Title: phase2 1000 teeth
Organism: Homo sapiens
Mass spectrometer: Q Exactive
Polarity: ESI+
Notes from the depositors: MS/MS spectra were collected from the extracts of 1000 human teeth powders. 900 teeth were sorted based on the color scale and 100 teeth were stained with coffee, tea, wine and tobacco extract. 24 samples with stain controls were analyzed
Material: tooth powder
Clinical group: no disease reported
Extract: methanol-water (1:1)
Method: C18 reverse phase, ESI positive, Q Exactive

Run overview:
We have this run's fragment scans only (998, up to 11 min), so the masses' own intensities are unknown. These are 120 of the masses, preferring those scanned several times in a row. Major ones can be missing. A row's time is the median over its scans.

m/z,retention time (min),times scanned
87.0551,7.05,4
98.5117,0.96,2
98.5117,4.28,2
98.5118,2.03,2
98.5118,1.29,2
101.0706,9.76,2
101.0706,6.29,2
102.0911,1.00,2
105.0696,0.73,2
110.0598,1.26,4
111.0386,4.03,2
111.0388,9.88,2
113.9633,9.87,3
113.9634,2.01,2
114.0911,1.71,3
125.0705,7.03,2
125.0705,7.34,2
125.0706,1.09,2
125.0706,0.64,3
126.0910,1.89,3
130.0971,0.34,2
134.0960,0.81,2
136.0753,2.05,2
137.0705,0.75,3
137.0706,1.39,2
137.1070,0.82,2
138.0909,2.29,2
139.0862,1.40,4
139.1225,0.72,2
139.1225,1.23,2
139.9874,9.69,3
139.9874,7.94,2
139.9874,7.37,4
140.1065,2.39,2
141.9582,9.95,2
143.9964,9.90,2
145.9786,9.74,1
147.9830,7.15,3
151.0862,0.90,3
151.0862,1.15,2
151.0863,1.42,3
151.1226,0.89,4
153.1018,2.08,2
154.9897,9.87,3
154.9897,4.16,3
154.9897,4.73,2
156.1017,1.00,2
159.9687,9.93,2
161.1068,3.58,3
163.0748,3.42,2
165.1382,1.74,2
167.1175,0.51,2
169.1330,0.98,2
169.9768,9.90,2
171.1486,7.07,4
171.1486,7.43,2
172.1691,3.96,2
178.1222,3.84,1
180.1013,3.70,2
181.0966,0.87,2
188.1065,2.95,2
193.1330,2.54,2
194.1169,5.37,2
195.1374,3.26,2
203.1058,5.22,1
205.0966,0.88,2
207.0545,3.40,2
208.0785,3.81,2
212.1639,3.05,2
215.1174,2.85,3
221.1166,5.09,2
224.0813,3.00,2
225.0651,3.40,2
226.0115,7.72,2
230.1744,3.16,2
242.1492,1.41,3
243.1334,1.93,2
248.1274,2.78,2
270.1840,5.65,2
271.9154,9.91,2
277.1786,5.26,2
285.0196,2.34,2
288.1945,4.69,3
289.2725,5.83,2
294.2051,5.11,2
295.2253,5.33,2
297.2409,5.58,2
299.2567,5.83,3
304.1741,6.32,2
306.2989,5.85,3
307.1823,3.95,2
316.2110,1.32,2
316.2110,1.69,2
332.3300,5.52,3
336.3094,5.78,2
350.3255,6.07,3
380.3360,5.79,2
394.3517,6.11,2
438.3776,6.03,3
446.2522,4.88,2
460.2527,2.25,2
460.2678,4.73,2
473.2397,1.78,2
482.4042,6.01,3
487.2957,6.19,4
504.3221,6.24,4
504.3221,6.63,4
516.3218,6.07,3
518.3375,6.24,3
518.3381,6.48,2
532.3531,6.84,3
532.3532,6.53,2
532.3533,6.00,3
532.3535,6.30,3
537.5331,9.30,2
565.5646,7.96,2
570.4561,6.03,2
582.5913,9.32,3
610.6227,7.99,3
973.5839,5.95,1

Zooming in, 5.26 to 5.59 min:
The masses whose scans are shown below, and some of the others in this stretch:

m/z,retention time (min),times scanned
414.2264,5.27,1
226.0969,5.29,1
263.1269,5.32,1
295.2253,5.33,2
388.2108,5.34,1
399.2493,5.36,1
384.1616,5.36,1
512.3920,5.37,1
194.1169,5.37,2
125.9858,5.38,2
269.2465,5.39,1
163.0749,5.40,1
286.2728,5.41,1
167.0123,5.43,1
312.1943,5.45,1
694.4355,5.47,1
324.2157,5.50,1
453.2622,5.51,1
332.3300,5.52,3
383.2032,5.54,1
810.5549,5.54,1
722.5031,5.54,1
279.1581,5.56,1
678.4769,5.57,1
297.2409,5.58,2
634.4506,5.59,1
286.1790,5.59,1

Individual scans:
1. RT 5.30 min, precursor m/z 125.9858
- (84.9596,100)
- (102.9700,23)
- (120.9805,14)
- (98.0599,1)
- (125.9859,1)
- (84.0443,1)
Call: Probably not a sample metabolite as such: calcium adduct ion, CaC3H4NO2+. Estimated probability 0.65.

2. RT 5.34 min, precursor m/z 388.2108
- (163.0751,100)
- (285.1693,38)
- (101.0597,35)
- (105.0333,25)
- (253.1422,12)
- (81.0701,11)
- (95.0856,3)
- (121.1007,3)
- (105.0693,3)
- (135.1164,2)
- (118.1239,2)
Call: Ion formula C22H30NO5+; adduct and structure open. Estimated probability 1.00.
Assigned peaks:
81.0701 C6H9+
101.0597 C5H9O2+
105.0333 C7H5O+
163.0751 C10H11O2+
253.1422 C14H21O4+
285.1693 C15H25O5+

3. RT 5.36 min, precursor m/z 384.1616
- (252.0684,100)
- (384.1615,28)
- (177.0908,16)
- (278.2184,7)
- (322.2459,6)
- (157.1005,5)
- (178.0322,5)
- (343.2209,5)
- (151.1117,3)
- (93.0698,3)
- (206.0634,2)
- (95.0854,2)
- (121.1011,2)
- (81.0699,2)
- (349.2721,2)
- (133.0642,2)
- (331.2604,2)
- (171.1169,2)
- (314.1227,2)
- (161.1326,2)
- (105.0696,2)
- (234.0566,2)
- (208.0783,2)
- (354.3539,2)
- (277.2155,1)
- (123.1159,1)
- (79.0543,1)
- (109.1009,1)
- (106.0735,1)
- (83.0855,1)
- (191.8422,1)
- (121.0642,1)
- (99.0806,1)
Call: Likely formula C22H25NO3S ([M+H]+, ion C22H26NO3S+). Estimated probability 0.88.
Assigned peaks:
157.1005 C12H13+
177.0908 C11H13O2+
178.0322 C9H8NOS+
252.0684 C12H14NO3S+
384.1615 C22H26NO3S+ precursor

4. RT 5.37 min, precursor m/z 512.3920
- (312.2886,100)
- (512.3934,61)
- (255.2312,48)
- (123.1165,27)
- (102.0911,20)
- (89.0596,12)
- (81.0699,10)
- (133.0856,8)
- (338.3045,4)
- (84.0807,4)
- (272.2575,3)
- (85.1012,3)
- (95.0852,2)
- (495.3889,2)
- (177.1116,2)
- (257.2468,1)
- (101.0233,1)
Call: Likely formula C29H53NO6 ([M+H]+, ion C29H54NO6+). Estimated probability 0.76.
Assigned peaks:
81.0699 C6H9+
84.0807 C5H10N+
102.0911 C5H12NO+
123.1165 C9H15+
255.2312 C16H31O2+
312.2886 C19H38NO2+
338.3045 C21H40NO2+
512.3934 C29H54NO6+ precursor
Candidates for C29H53NO6 [M+H]+, with the chance of each:
CCCCCCCCCCCCCC(=O)OCCN1C(C)(C)CC(OC(=O)CCC(=O)O)CC1(C)C (in silico) (0.17)
none of these (0.83)

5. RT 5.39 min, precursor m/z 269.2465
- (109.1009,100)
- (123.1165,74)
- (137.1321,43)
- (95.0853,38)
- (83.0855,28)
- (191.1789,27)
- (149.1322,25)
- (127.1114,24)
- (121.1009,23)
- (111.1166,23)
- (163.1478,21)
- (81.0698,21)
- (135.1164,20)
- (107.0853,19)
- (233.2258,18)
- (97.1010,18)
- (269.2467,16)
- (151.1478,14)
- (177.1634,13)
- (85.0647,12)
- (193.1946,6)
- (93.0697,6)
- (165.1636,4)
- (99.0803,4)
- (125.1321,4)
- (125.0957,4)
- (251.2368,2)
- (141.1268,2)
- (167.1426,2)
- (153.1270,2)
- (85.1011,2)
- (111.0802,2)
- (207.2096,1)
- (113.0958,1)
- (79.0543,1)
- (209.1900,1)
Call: Ion formula C17H33O2+; adduct and structure open. Estimated probability 1.00.
Assigned peaks:
81.0698 C6H9+
83.0855 C6H11+
85.0647 C5H9O+
93.0697 C7H9+
95.0853 C7H11+
97.1010 C7H13+
99.0803 C6H11O+
107.0853 C8H11+
109.1009 C8H13+
111.1166 C8H15+
121.1009 C9H13+
123.1165 C9H15+
127.1114 C8H15O+
135.1164 C10H15+
137.1321 C10H17+
151.1478 C11H19+
165.1636 C12H21+
191.1789 C14H23+
193.1946 C14H25+ (loss of C3H8O2)
233.2258 C17H29+ (loss of 2 H2O)
269.2467 C17H33O2+ precursor

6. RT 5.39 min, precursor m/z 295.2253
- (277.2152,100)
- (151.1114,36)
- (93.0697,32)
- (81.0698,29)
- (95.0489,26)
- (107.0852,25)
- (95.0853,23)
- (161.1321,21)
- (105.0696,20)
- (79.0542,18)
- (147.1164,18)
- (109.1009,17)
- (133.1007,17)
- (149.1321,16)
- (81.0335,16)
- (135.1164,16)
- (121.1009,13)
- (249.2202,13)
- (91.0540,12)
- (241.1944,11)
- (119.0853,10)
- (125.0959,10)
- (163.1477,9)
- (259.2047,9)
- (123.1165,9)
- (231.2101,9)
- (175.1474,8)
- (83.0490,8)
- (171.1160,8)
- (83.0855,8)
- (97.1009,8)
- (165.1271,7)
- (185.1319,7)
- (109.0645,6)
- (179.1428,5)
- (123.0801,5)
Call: A weak lead: FA 18:3;O, C18H30O3, [M+H]+. Estimated probability 0.55.
Assigned peaks:
79.0542 C6H7+
81.0335 C5H5O+
81.0698 C6H9+
83.0490 C5H7O+
83.0855 C6H11+
91.0540 C7H7+
93.0697 C7H9+
95.0489 C6H7O+
95.0853 C7H11+
97.1009 C7H13+
105.0696 C8H9+
107.0852 C8H11+
109.0645 C7H9O+
109.1009 C8H13+
119.0853 C9H11+
121.1009 C9H13+
123.0801 C8H11O+
123.1165 C9H15+
125.0959 C8H13O+
133.1007 C10H13+
135.1164 C10H15+
147.1164 C11H15+
149.1321 C11H17+
151.1114 C10H15O+
161.1321 C12H17+
163.1477 C12H19+
165.1271 C11H17O+
175.1474 C13H19+
179.1428 C12H19O+
231.2101 C17H27+ (loss of CH2O2 + H2O)
241.1944 C18H25+ (loss of 3 H2O)
249.2202 C17H29O+ (loss of CH2O2)
259.2047 C18H27O+ (loss of 2 H2O)
277.2152 C18H29O2+ (loss of H2O)

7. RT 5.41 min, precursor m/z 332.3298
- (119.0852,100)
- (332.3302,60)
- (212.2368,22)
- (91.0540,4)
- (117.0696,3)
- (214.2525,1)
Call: Ion formula C23H42N+; adduct and structure open. Estimated probability 1.00.
Assigned peaks:
119.0852 C9H11+
212.2368 C14H30N+
332.3302 C23H42N+ precursor

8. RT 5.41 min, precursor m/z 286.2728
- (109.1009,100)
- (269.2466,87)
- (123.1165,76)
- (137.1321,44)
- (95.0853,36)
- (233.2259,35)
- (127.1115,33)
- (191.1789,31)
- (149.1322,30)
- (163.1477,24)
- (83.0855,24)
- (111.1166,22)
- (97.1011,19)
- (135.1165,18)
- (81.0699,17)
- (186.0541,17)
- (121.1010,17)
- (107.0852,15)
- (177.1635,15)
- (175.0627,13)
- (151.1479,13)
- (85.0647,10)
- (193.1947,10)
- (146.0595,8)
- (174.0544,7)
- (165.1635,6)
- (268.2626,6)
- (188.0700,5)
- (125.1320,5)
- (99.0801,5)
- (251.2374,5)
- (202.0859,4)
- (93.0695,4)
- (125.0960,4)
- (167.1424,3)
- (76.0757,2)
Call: Likely formula C17H32O2 ([M+NH4]+, ion C17H36NO2+). Estimated probability 0.94.
Assigned peaks:
81.0699 C6H9+
83.0855 C6H11+
85.0647 C5H9O+
93.0695 C7H9+
95.0853 C7H11+
97.1011 C7H13+
99.0801 C6H11O+
107.0852 C8H11+
109.1009 C8H13+
111.1166 C8H15+
121.1010 C9H13+
123.1165 C9H15+
125.1320 C9H17+
127.1115 C8H15O+
135.1165 C10H15+
137.1321 C10H17+
149.1322 C11H17+
151.1479 C11H19+
191.1789 C14H23+
193.1947 C14H25+
233.2259 C17H29+ (loss of 2 H2O + NH3)
251.2374 C17H31O+ (loss of H2O + NH3)
268.2626 C17H34NO+ (loss of H2O)
269.2466 C17H33O2+ (loss of NH3)

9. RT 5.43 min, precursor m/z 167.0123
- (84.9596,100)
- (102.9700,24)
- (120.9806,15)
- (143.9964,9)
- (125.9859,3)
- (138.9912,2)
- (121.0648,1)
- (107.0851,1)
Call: Likely inorganic or metal-containing ion. Estimated probability 0.80.

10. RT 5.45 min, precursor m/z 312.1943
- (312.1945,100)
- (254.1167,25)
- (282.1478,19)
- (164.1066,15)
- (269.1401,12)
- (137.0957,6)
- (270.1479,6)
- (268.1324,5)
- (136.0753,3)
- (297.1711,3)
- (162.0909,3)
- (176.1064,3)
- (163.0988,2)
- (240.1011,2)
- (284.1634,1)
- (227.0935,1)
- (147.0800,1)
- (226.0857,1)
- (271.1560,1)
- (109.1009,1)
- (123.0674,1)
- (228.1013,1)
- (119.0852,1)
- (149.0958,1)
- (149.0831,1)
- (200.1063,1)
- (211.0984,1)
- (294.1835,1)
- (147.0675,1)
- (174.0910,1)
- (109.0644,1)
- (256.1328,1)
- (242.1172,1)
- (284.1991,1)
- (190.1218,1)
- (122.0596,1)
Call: Likely formula C20H25NO2 ([M+H]+, ion C20H26NO2+). Estimated probability 0.84.
Assigned peaks:
109.1009 C8H13+
136.0753 C8H10NO+
137.0957 C9H13O+
147.0800 C10H11O+
162.0909 C10H12NO+
164.1066 C10H14NO+
176.1064 C11H14NO+
226.0857 C14H12NO2+ (loss of C6H14)
240.1011 C15H14NO2+ (loss of C5H12)
254.1167 C16H16NO2+ (loss of C4H10)
268.1324 C17H18NO2+ (loss of C3H8)
269.1401 C17H19NO2+•
270.1479 C17H20NO2+ (loss of C3H6)
282.1478 C18H20NO2+ (loss of C2H6)
284.1634 C18H22NO2+ (loss of C2H4)
297.1711 C19H23NO2+•
312.1945 C20H26NO2+ precursor
Candidates for C20H25NO2 [M+H]+, with the chance of each:
CC1=CC(=O)C(C(C)C)=CC1=Nc1cc(C(C)C)c(O)cc1C (0.41)
none of these (0.59)

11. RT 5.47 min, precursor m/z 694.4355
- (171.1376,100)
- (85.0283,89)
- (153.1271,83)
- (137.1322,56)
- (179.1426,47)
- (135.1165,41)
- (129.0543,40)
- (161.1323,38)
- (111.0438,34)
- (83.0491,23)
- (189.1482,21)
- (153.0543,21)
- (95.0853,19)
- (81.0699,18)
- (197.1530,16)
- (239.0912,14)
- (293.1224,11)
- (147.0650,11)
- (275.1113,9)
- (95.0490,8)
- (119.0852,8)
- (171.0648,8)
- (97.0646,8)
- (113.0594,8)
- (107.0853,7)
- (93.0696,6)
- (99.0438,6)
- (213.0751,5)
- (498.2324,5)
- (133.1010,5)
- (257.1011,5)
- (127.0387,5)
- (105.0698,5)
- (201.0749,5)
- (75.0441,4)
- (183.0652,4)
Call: Tentatively CCCCCCC=CCC(CC(=O)O)OC(=O)CC(CCCCCCC)OC1OC(C)C(O)C(O)C1OC1OC(C)C(O)C(O)C1O or a related isomer (C34H60O13, [M+NH4]+). Estimated probability 0.51.
Assigned peaks:
75.0441 C3H7O2+
81.0699 C6H9+
83.0491 C5H7O+
85.0283 C4H5O2+
93.0696 C7H9+
95.0490 C6H7O+
95.0853 C7H11+
97.0646 C6H9O+
99.0438 C5H7O2+
105.0698 C8H9+
107.0853 C8H11+
111.0438 C6H7O2+
113.0594 C6H9O2+
119.0852 C9H11+
127.0387 C6H7O3+
129.0543 C6H9O3+
133.1010 C10H13+
135.1165 C10H15+
137.1322 C10H17+
147.0650 C6H11O4+
153.0543 C8H9O3+
153.1271 C10H17O+
161.1323 C12H17+
171.0648 C8H11O4+
171.1376 C10H19O2+
179.1426 C12H19O+
183.0652 C9H11O4+
189.1482 C10H21O3+
197.1530 C12H21O2+
201.0749 C9H13O5+
213.0751 C10H13O5+
239.0912 C12H15O5+
257.1011 C12H17O6+
275.1113 C12H19O7+
293.1224 C12H21O8+
Candidates for C34H60O13 [M+NH4]+, with the chance of each:
CCCCCCC=CCC(CC(=O)O)OC(=O)CC(CCCCCCC)OC1OC(C)C(O)C(O)C1OC1OC(C)C(O)C(O)C1O (0.16)
CCCCCC=CCCC(CC(=O)OC(CCCCCCC)CC(=O)O)OC1OC(C)C(O)C(O)C1OC1OC(C)C(O)C(O)C1O (0.03)
none of these (0.81)

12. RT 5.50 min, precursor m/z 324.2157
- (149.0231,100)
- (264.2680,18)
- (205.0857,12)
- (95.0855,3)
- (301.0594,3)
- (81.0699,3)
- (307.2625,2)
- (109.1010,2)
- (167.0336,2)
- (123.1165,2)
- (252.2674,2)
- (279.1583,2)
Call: Likely formula C18H26O4 ([M+NH4]+, ion C18H30NO4+). Estimated probability 0.95.
Assigned peaks:
149.0231 C8H5O3+
Candidates for C18H26O4 [M+NH4]+, with the chance of each:
1-O-butyl 2-O-hexyl benzene-1,2-dicarboxylate, CCCCCCOC(=O)c1ccccc1C(=O)OCCCC (0.18)
none of these (0.82)

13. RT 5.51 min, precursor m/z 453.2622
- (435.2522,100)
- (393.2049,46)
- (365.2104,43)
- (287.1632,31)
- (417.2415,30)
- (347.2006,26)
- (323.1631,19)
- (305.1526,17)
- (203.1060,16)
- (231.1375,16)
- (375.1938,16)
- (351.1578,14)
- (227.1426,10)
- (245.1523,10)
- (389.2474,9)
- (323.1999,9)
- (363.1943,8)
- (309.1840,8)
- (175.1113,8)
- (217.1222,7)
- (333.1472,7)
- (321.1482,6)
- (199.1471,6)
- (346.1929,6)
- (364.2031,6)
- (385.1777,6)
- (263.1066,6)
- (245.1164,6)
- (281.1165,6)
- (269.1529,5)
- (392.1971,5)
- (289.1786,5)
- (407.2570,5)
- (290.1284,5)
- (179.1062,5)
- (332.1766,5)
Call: Ion formula C28H37O5+; adduct and structure open. Estimated probability 0.99.
Assigned peaks:
175.1113 C12H15O+
179.1062 C11H15O2+
199.1471 C15H19+
203.1060 C13H15O2+
217.1222 C14H17O2+
227.1426 C16H19O+
231.1375 C15H19O2+
245.1164 C15H17O3+
245.1523 C16H21O2+
263.1066 C18H15O2+
269.1529 C18H21O2+
281.1165 C18H17O3+
287.1632 C18H23O3+
289.1786 C18H25O3+
305.1526 C21H21O2+
309.1840 C21H25O2+
321.1482 C21H21O3+
323.1631 C21H23O3+
323.1999 C22H27O2+
347.2006 C24H27O2+
351.1578 C22H23O4+
363.1943 C24H27O3+ (loss of C4H10O2)
365.2104 C24H29O3+ (loss of C4H8O2)
375.1938 C25H27O3+
389.2474 C27H33O2+ (loss of CH2O2 + H2O)
393.2049 C25H29O4+ (loss of C3H8O)
407.2570 C27H35O3+ (loss of CH2O2)
417.2415 C28H33O3+ (loss of 2 H2O)
435.2522 C28H35O4+ (loss of H2O)

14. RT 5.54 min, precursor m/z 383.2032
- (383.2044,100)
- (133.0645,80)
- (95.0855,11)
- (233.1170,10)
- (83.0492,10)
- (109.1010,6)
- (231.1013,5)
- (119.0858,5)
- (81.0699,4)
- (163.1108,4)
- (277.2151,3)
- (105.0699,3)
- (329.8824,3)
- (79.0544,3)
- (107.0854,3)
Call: [M+Na]+ of C18H32O7; best candidate, uncertain: Tributyl citrate, CCCCOC(=O)CC(O)(CC(=O)OCCCC)C(=O)OCCCC. Another ion of the same compound would help confirm this. Estimated probability 0.65.
Assigned peaks:
81.0699 C6H9+
83.0492 C5H7O+
95.0855 C7H11+
109.1010 C8H13+
119.0858 C9H11+
133.0645 C9H9O+
163.1108 C11H15O+
383.2044 C18H32NaO7+ precursor

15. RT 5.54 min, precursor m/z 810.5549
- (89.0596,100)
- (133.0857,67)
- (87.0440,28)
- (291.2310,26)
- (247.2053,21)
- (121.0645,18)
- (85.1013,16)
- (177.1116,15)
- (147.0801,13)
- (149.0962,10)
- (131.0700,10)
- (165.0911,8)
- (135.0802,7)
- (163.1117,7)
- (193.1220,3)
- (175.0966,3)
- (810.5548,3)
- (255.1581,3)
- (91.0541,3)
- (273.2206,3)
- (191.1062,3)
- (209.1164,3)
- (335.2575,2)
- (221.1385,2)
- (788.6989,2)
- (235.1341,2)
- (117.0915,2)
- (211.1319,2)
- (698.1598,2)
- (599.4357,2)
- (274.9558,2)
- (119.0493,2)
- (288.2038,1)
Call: Tentatively CCCCCCCCCc1ccc(OCCOCCOCCOCCOCCOCCOCCOCCOCCOCCOCCOCCOCCO)cc1 or a related isomer (C41H76O14, [M+NH4]+). Estimated probability 0.52.
Assigned peaks:
85.1013 C6H13+
87.0440 C4H7O2+
89.0596 C4H9O2+
121.0645 C8H9O+
131.0700 C6H11O3+
133.0857 C6H13O3+
135.0802 C9H11O+
147.0801 C10H11O+
149.0962 C10H13O+
163.1117 C11H15O+
165.0911 C10H13O2+
177.1116 C8H17O4+
247.2053 C17H27O+
291.2310 C19H31O2+
810.5548 C41H80NO14+ precursor
Candidates for C41H76O14 [M+NH4]+, with the chance of each:
CCCCCCCCCc1ccc(OCCOCCOCCOCCOCCOCCOCCOCCOCCOCCOCCOCCOCCO)cc1 (0.23)
CCCCCCC(C)(C)c1ccc(OCCOCCOCCOCCOCCOCCOCCOCCOCCOCCOCCOCCOCCO)cc1 (0.05)
CCC(C)CCC(CC)c1ccc(OCCOCCOCCOCCOCCOCCOCCOCCOCCOCCOCCOCCOCCO)cc1 (0.05)
CCCCCC(C)(CC)c1ccc(OCCOCCOCCOCCOCCOCCOCCOCCOCCOCCOCCOCCOCCO)cc1 (0.03)
none of these (0.64)

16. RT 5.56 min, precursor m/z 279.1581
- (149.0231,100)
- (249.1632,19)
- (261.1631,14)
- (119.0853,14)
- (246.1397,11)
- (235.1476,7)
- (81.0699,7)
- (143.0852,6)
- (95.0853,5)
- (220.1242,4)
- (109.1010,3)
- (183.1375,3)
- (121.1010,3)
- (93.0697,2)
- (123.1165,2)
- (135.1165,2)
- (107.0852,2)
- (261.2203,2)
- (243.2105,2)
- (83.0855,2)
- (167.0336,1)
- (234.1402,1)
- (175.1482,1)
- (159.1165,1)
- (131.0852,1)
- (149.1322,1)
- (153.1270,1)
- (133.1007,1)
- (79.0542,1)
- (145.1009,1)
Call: Likely formula C16H22O4 ([M+H]+, ion C16H23O4+). Estimated probability 0.92.
Assigned peaks:
81.0699 C6H9+
95.0853 C7H11+
119.0853 C9H11+
143.0852 C11H11+
149.0231 C8H5O3+
Candidates for C16H22O4 [M+H]+, with the chance of each:
Octyl hydrogen phthalate, CCCCCCCCOC(=O)c1ccccc1C(=O)O (0.25)
Dibutyl phthalate, CCCCOC(=O)c1ccccc1C(=O)OCCCC (0.06)
Diisobutyl phthalate, CC(C)COC(=O)c1ccccc1C(=O)OCC(C)C (0.05)
none of these (0.64)

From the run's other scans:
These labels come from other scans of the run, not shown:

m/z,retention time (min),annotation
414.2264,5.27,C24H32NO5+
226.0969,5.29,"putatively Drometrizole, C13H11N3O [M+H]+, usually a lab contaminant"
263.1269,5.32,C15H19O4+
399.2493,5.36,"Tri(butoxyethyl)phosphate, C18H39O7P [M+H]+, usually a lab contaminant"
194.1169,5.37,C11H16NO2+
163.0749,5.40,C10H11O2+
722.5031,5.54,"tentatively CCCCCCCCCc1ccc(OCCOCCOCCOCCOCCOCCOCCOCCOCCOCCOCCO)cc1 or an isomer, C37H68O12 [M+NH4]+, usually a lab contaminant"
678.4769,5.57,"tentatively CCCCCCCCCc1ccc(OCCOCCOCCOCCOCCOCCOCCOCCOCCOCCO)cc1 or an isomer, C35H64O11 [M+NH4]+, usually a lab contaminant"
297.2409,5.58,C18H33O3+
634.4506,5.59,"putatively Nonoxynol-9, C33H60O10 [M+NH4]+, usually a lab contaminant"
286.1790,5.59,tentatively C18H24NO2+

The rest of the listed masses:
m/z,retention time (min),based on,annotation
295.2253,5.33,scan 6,"tentatively FA 18:3;O, C18H30O3 [M+H]+"
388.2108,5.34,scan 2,C22H30NO5+
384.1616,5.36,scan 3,probably C22H25NO3S [M+H]+
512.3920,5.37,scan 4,probably C29H53NO6 [M+H]+
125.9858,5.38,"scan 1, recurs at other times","probably a calcium adduct ion (perhaps background, or a peak's tail)"
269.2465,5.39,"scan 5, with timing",probably [M+H]+ of the molecule that gives 286.2728 (C17H32O2)
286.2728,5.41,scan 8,probably C17H32O2 [M+NH4]+
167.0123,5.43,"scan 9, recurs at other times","probably an inorganic or metal-containing ion (perhaps background, or a peak's tail)"
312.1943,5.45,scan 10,probably C20H25NO2 [M+H]+
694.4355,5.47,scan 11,"tentatively CCCCCCC=CCC(CC(=O)O)OC(=O)CC(CCCCCCC)OC1OC(C)C(O)C(O)C1OC1OC(C)C(O)C(O)C1O or an isomer, C34H60O13 [M+NH4]+"
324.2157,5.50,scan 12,probably C18H26O4 [M+NH4]+
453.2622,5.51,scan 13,C28H37O5+
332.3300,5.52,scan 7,C23H42N+
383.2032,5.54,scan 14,"tentatively Tributyl citrate, C18H32O7 [M+Na]+, usually a lab contaminant"
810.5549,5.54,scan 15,"tentatively CCCCCCCCCc1ccc(OCCOCCOCCOCCOCCOCCOCCOCCOCCOCCOCCOCCOCCO)cc1 or an isomer, C41H76O14 [M+NH4]+, usually a lab contaminant"
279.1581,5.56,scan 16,probably C16H22O4 [M+H]+

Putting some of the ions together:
- At 5.41 min, 2 masses probably come from one molecule, C17H32O2: 286.2728 [M+NH4]+ and 269.2465 [M+H]+.